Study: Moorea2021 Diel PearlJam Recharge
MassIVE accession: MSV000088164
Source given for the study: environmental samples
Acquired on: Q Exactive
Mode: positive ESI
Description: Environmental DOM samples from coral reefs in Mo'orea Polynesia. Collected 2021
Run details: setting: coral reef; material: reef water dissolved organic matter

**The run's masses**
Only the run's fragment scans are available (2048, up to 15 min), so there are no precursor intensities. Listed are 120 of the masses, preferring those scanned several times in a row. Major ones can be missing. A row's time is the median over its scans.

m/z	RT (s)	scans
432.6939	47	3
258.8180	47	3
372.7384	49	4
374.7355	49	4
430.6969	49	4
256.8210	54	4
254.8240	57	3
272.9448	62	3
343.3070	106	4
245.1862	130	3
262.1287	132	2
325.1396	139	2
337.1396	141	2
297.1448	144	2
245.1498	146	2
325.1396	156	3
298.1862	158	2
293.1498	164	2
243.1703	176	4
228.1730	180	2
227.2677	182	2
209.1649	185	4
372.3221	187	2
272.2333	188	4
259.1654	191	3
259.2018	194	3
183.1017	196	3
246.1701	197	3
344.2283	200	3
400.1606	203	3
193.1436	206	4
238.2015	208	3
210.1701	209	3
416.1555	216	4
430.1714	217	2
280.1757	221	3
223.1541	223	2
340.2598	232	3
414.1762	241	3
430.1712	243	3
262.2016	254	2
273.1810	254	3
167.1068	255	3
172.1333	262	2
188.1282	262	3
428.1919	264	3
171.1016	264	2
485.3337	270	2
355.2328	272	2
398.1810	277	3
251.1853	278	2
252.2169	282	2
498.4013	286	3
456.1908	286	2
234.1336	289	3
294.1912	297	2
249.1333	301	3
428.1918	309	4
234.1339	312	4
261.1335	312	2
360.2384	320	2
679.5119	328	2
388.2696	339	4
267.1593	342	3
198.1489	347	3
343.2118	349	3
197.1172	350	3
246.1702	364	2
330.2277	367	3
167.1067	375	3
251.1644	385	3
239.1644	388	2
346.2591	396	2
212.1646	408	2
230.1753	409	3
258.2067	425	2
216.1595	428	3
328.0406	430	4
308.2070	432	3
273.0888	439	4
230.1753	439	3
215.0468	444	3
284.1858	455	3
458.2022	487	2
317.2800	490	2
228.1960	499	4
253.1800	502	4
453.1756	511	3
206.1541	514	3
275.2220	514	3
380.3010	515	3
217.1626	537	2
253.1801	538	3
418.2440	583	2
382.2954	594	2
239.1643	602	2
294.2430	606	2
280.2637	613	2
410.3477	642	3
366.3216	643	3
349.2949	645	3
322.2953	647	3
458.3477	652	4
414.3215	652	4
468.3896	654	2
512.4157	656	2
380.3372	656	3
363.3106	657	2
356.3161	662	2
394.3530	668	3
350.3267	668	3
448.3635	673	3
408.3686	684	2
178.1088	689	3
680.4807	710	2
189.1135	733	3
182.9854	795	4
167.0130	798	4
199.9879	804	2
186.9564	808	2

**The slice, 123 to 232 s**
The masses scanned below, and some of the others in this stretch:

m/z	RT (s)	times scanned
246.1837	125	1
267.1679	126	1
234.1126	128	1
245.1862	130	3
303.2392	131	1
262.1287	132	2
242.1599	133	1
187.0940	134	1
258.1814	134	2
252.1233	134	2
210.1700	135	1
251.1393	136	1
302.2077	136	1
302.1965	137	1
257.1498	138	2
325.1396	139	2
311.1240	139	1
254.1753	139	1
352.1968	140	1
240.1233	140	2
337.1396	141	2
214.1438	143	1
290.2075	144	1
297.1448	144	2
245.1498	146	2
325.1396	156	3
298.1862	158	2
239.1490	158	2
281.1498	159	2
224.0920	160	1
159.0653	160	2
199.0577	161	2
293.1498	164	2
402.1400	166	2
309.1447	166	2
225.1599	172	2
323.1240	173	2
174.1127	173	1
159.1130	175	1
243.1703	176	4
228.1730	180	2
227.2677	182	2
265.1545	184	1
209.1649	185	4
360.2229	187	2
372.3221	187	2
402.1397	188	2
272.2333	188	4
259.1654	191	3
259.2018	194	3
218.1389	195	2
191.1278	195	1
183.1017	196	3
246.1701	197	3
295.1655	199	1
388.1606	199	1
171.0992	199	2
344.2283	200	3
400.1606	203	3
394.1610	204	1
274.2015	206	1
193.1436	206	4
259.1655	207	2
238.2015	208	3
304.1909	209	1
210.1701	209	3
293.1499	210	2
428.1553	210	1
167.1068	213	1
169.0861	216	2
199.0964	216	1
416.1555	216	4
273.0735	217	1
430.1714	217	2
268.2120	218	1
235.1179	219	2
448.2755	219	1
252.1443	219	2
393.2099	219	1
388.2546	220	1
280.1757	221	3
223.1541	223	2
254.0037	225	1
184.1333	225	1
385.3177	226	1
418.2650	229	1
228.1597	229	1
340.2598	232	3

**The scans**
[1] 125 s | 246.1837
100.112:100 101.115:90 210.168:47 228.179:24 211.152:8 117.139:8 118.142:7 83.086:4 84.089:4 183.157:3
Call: Low-mass fragments fit 100.112 C6H14N+.

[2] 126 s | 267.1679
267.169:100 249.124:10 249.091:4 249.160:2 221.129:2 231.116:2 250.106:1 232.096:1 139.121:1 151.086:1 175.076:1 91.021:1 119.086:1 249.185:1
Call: The ion is C12H24N2NaO3+. This ion alone may not settle the call.

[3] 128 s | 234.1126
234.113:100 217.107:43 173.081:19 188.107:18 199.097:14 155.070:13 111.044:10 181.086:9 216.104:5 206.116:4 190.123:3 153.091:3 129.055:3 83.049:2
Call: Ion formula probably C13H16NO3+.

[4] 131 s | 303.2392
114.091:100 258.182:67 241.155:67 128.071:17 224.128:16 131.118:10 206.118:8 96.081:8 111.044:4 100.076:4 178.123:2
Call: Losses from the precursor: C2H7N to 258.182. Low-mass fragments fit 131.118 C6H15N2O+, 128.071 C6H10NO2+, 114.091 C6H12NO+, 96.081 C6H10N+. Ranked ion formulas (unconfirmed): C14H31N4O3+, score 0.41.

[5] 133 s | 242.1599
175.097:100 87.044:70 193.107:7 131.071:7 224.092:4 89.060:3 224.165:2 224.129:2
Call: Ion C9H24NO6+, likely [M+NH4]+ of C9H20O6; structure open.
Peaks: 193.107 C8H17O5+; 175.097 C8H15O4+; 131.071 C6H11O3+; 87.044 C4H7O2+

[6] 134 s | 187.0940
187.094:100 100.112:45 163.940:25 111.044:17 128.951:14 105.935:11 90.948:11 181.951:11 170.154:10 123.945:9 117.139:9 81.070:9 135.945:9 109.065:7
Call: The ion is C7H16NaO4+. This ion alone may not settle the call.

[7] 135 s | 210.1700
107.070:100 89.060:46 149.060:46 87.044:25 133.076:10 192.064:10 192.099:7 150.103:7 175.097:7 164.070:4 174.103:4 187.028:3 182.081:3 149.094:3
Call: Ion formula probably C9H24NO4+.
Peaks: 107.070 C4H11O3+; 89.060 C4H9O2+; 87.044 C4H7O2+

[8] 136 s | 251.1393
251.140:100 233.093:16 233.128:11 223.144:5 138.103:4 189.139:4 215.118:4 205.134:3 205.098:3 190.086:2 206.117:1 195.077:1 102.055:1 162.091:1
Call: The ion is C13H19N2O3+.
Peaks: 251.140 precursor; 233.128 C13H17N2O2+; 223.144 C12H19N2O2+; 215.118 C13H15N2O+; 206.117 C12H16NO2+; 205.134 C12H17N2O+; 205.098 C11H13N2O2+; 195.077 C9H11N2O3+; 190.086 C11H12NO2+; 189.139 C12H17N2+; 162.091 C10H12NO+; 102.055 C4H8NO2+

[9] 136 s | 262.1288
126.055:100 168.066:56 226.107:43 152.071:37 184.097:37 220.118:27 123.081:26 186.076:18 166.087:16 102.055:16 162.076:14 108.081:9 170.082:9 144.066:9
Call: Ion C11H20NO6+, likely [M+H]+ of C11H19NO6; structure open.
Peaks: 226.107 C11H16NO4+; 220.118 C9H18NO5+; 186.076 C8H12NO4+; 184.097 C9H14NO3+; 170.082 C8H12NO3+; 168.066 C8H10NO3+; 166.087 C9H12NO2+; 162.076 C6H12NO4+; 152.071 C8H10NO2+; 144.066 C6H10NO3+; 126.055 C6H8NO2+; 123.081 C8H11O+; 108.081 C7H10N+; 102.055 C4H8NO2+

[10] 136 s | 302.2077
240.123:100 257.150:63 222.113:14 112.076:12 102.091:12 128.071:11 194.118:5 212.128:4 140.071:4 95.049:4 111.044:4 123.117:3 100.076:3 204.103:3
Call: Ion formula probably C14H28N3O4+. This spectrum alone may not be enough to confirm it. Some main peaks are unassigned, so the spectrum may be mixed.

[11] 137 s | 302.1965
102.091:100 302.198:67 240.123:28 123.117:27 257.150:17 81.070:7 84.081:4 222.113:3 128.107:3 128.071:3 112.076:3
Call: Ion C15H28NO5+, likely [M+H]+ of C15H27NO5; structure open.
Chance of each structure for C15H27NO5 [M+H]+: CC1(C)CC(OC(=O)CCC(=O)O)CC(C)(C)N1CCO, p=47%; CC(O)N1C(C)(C)CC(OC(=O)CCC(=O)O)CC1(C)C, p=3%; something else, p=50%
Peaks: 302.198 precursor; 240.123 C12H18NO4+; 123.117 C9H15+; 102.091 C5H12NO+; 81.070 C6H9+

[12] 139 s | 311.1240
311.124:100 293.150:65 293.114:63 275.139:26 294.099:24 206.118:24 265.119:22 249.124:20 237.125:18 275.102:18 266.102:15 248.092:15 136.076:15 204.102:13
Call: The ion is C14H19N2O6+. Likely class: Carboxylic acids and derivatives.
Peaks: 311.124 precursor; 294.099 C14H16NO6+; 293.114 C14H17N2O5+; 275.102 C14H15N2O4+; 266.102 C13H16NO5+; 265.119 C13H17N2O4+; 249.124 C13H17N2O3+; 248.092 C13H14NO4+; 206.118 C12H16NO2+; 204.102 C12H14NO2+; 136.076 C8H10NO+

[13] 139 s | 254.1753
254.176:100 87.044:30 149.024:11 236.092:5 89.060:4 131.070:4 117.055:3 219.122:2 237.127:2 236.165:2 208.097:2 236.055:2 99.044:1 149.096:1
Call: Ion formula probably C14H24NO3+.
Peaks: 254.176 precursor; 236.165 C14H22NO2+; 149.096 C10H13O+; 131.070 C6H11O3+; 117.055 C5H9O3+; 99.044 C5H7O2+; 87.044 C4H7O2+

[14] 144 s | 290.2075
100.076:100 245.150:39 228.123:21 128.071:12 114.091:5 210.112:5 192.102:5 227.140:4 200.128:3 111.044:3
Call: Ion formula probably C13H28N3O4+.
Peaks: 245.150 C11H21N2O4+; 128.071 C6H10NO2+; 114.091 C6H12NO+; 100.076 C5H10NO+

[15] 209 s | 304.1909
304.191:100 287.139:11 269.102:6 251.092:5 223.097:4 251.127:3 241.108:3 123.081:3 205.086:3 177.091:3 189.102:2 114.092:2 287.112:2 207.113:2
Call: Ion formula probably C18H26NO3+.

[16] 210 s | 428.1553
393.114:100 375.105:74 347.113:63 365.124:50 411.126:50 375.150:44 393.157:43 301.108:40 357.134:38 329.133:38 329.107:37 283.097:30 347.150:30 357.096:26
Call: Ion C19H26NO10+, likely [M+NH4]+ of C19H22O10; structure open.
Peaks: 365.124 C18H21O8+; 357.096 C19H17O7+; 347.113 C18H19O7+; 301.108 C17H17O5+; 283.097 C17H15O4+

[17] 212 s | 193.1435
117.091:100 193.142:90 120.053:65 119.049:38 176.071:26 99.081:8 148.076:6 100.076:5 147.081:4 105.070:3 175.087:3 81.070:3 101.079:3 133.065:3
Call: Ion C9H21O4+, likely [M+H]+ of C9H20O4; structure open.

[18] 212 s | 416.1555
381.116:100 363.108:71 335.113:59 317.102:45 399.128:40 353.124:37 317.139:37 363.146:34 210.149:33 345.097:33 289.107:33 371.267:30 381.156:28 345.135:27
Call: The ion is C18H26NO10+.
Peaks: 399.128 C18H23O10+; 363.108 C18H19O8+; 353.124 C17H21O8+; 345.097 C18H17O7+; 335.113 C17H19O7+; 317.102 C17H17O6+; 289.107 C16H17O5+; 210.149 C12H20NO2+

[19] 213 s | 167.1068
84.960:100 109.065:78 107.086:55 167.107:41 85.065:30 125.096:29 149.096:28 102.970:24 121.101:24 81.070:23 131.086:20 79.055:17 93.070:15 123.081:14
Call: Ion C10H15O2+, likely [M+H]+ of C10H14O2; structure open.
Peaks: 167.107 precursor; 149.096 C10H13O+; 131.086 C10H11+; 125.096 C8H13O+; 123.081 C8H11O+; 121.101 C9H13+; 109.065 C7H9O+; 107.086 C8H11+; 93.070 C7H9+; 85.065 C5H9O+; 81.070 C6H9+; 79.055 C6H7+

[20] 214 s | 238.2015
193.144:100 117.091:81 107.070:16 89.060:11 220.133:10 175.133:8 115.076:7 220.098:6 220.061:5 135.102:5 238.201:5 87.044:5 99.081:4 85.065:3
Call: Ion formula probably C11H28NO4+.
Peaks: 238.201 precursor; 193.144 C9H21O4+; 175.133 C9H19O3+; 135.102 C6H15O3+; 117.091 C6H13O2+; 115.076 C6H11O2+; 107.070 C4H11O3+; 99.081 C6H11O+; 89.060 C4H9O2+; 87.044 C4H7O2+

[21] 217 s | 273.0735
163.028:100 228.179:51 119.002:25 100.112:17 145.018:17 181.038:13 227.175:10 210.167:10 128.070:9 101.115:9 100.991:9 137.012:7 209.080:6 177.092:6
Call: Unassigned.

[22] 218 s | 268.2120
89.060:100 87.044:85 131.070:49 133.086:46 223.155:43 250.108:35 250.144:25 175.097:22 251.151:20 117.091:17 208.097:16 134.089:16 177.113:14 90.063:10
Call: Ion C12H30NO5+, likely [M+NH4]+ of C12H26O5; structure open.
Peaks: 223.155 C10H23O5+; 133.086 C6H13O3+; 131.070 C6H11O3+; 117.091 C6H13O2+; 89.060 C4H9O2+; 87.044 C4H7O2+

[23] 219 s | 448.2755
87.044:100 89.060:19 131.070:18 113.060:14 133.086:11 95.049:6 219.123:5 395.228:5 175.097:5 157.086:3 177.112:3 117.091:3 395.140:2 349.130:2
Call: Ion formula probably C18H42NO11+.
Peaks: 395.228 C18H35O9+; 219.123 C10H19O5+; 175.097 C8H15O4+; 133.086 C6H13O3+; 131.070 C6H11O3+; 113.060 C6H9O2+; 95.049 C6H7O+; 89.060 C4H9O2+; 87.044 C4H7O2+

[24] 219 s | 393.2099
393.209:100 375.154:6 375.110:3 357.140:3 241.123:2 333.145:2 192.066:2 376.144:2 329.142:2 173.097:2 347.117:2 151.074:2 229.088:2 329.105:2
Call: The ion is C16H34NaO9+. This ion alone may not settle the call.

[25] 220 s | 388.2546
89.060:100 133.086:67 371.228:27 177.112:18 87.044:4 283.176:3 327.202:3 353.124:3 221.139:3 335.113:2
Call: [M+NH4]+ of C16H34O9: Octaethylene glycol, OCCOCCOCCOCCOCCOCCOCCOCCO. Likely class: Organooxygen compounds.
Chance of each structure for C16H34O9 [M+NH4]+: Octaethylene glycol, OCCOCCOCCOCCOCCOCCOCCOCCO, p=91%; something else, p=9%
Peaks: 371.228 C16H35O9+; 177.112 C8H17O4+; 133.086 C6H13O3+; 89.060 C4H9O2+; 87.044 C4H7O2+

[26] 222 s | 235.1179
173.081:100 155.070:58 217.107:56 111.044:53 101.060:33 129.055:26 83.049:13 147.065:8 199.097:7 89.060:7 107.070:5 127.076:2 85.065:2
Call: Tentatively 6-[2-(2-hydroxyethoxy)ethoxy]-6-oxohexanoic acid, O=C(O)CCCCC(=O)OCCOCCO (C10H18O6, [M+H]+). Likely class: Hydroxy acids and derivatives.
Chance of each structure for C10H18O6 [M+H]+: 6-[2-(2-hydroxyethoxy)ethoxy]-6-oxohexanoic acid, O=C(O)CCCCC(=O)OCCOCCO, p=53%; bis(2-hydroxyethyl) hexanedioate, O=C(CCCCC(=O)OCCO)OCCO, p=18%; something else, p=29%
Peaks: 217.107 C10H17O5+; 199.097 C10H15O4+; 173.081 C8H13O4+; 155.070 C8H11O3+; 147.065 C6H11O4+; 129.055 C6H9O3+; 111.044 C6H7O2+; 107.070 C4H11O3+; 101.060 C5H9O2+; 89.060 C4H9O2+; 83.049 C5H7O+

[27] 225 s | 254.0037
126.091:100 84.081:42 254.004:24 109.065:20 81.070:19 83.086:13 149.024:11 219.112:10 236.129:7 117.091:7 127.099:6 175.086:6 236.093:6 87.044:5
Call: No annotation.

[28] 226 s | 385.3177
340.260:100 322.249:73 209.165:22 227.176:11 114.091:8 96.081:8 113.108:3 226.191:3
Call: Losses from the precursor: C2H7N to 340.260. Ranked ion formulas (unconfirmed): C20H41N4O3+, score 0.73. Top candidate: [M+H]+ of C20H40N4O3. If C20H41N4O3+: fragment formulas: 340.260 C18H34N3O3+, 322.249 C18H32N3O2+, 227.176 C12H23N2O2+, 209.165 C12H21N2O+, 114.091 C6H12NO+, 96.081 C6H10N+.

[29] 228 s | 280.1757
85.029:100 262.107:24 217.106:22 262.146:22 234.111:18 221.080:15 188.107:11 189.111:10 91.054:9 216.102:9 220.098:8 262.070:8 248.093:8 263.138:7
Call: Ion C12H26NO6+, likely [M+NH4]+ of C12H22O6; structure open. A better scan would help confirm this.
Peaks: 217.106 C10H17O5+; 91.054 C7H7+; 85.029 C4H5O2+

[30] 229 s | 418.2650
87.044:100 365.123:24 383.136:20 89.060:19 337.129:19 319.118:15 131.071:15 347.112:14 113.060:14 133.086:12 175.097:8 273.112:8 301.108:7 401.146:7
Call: Ion formula probably C17H40NO10+.
Peaks: 175.097 C8H15O4+; 133.086 C6H13O3+; 131.071 C6H11O3+; 113.060 C6H9O2+; 89.060 C4H9O2+; 87.044 C4H7O2+

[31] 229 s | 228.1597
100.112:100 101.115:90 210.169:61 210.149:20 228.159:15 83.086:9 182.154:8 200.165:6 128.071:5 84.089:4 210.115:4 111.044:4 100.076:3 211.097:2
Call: The ion is C12H22NO3+. This ion alone may not settle the call.

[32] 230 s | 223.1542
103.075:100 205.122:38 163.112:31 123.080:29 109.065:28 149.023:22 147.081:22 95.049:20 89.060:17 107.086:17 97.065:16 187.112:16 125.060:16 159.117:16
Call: Tentatively Tetraglyme, COCCOCCOCCOCCOC or a related isomer (C10H22O5, [M+H]+).
Peaks: 125.060 C7H9O2+; 123.080 C8H11O+; 109.065 C7H9O+; 107.086 C8H11+; 103.075 C5H11O2+; 97.065 C6H9O+; 95.049 C6H7O+; 89.060 C4H9O2+

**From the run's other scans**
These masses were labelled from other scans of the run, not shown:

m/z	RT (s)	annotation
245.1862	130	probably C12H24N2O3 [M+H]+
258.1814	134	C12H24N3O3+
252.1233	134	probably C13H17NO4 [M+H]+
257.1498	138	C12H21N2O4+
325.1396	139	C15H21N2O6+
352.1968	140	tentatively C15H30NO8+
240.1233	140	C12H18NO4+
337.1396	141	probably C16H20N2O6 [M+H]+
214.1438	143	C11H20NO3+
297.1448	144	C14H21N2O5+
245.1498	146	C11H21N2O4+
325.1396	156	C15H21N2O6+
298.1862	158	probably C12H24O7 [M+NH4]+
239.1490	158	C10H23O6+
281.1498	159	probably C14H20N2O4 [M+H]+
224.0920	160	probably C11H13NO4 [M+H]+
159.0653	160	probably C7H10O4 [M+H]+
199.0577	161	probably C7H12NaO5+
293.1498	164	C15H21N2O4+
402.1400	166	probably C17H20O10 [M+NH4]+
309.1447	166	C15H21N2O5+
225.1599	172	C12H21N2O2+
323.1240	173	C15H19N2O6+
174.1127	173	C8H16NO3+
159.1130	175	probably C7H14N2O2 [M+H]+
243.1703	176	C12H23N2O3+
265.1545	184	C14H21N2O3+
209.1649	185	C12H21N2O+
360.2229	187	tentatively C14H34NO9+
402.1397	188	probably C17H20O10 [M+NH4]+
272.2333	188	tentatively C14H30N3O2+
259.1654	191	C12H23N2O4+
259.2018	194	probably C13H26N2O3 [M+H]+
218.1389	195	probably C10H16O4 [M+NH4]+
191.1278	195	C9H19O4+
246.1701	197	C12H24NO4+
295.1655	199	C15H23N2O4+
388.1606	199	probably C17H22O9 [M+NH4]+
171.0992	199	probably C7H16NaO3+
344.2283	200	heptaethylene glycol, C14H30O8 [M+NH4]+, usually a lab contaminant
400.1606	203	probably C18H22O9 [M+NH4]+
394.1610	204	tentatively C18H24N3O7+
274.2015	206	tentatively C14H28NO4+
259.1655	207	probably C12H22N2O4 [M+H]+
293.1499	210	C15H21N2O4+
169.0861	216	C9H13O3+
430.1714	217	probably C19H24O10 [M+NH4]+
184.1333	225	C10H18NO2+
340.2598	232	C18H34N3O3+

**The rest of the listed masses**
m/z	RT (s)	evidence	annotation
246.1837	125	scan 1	unknown
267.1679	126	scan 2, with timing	probably [M+Na]+ of the molecule that gives 245.1862 (C12H24N2O3)
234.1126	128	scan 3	tentatively C13H16NO3+
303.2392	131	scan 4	unknown
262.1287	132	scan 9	probably C11H19NO6 [M+H]+
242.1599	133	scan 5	probably C9H20O6 [M+NH4]+
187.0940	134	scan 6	probably C7H16NaO4+
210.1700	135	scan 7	tentatively C9H24NO4+
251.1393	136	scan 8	C13H19N2O3+
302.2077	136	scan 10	tentatively C14H28N3O4+ (the spectrum may be mixed)
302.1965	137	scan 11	probably C15H27NO5 [M+H]+
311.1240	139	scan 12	C14H19N2O6+
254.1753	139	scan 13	tentatively C14H24NO3+
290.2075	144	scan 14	tentatively C13H28N3O4+
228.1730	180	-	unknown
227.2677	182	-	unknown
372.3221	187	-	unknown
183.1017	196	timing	probably [M+H-H2O]+ of the molecule that gives 218.1389 (C10H16O4)
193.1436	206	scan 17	probably C9H20O4 [M+H]+
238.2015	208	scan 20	tentatively C11H28NO4+
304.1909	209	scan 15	tentatively C18H26NO3+
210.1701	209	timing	probably [M+NH4]+ of the molecule that gives 193.1436 (C9H20O4)
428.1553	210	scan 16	probably C19H22O10 [M+NH4]+
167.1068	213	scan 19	probably C10H14O2 [M+H]+
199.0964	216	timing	probably [M+H-2H2O]+ of the molecule that gives 235.1179 (C10H18O6), usually a lab contaminant
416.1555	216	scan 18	C18H26NO10+
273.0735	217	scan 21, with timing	probably [M+K]+ of the molecule that gives 235.1179 (C10H18O6), usually a lab contaminant
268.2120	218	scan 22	probably C12H26O5 [M+NH4]+
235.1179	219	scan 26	tentatively 6-[2-(2-hydroxyethoxy)ethoxy]-6-oxohexanoic acid, C10H18O6 [M+H]+, usually a lab contaminant
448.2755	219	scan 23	tentatively C18H42NO11+
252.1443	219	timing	probably [M+NH4]+ of the molecule that gives 235.1179 (C10H18O6), usually a lab contaminant
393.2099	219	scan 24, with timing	probably [M+Na]+ of the molecule that gives 388.2546 (Octaethylene glycol), usually a lab contaminant
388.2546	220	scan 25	Octaethylene glycol, C16H34O9 [M+NH4]+, usually a lab contaminant
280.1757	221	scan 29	probably C12H22O6 [M+NH4]+
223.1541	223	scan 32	tentatively Tetraglyme or an isomer, C10H22O5 [M+H]+, usually a lab contaminant
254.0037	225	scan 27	unknown
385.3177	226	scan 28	unknown
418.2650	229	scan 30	tentatively C17H40NO10+
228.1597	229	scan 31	probably C12H22NO3+

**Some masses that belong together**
- At 130 s, 2 masses probably come from one molecule, C12H24N2O3: 245.1862 [M+H]+ and 267.1679 [M+Na]+.
- At 195 s, 2 masses probably come from one molecule, C10H16O4: 218.1389 [M+NH4]+ and 183.1017 [M+H-H2O]+.
- At 206 s, 2 masses probably come from one molecule, C9H20O4: 193.1436 [M+H]+ and 210.1701 [M+NH4]+.
- At 219 s, 4 masses probably come from one molecule, tentatively 6-[2-(2-hydroxyethoxy)ethoxy]-6-oxohexanoic acid (C10H18O6), usually a lab contaminant: 235.1179 [M+H]+, 252.1443 [M+NH4]+, 273.0735 [M+K]+ and 199.0964 [M+H-2H2O]+.
- At 220 s, 2 masses probably come from one molecule, Octaethylene glycol (C16H34O9), usually a lab contaminant: 388.2546 [M+NH4]+ and 393.2099 [M+Na]+.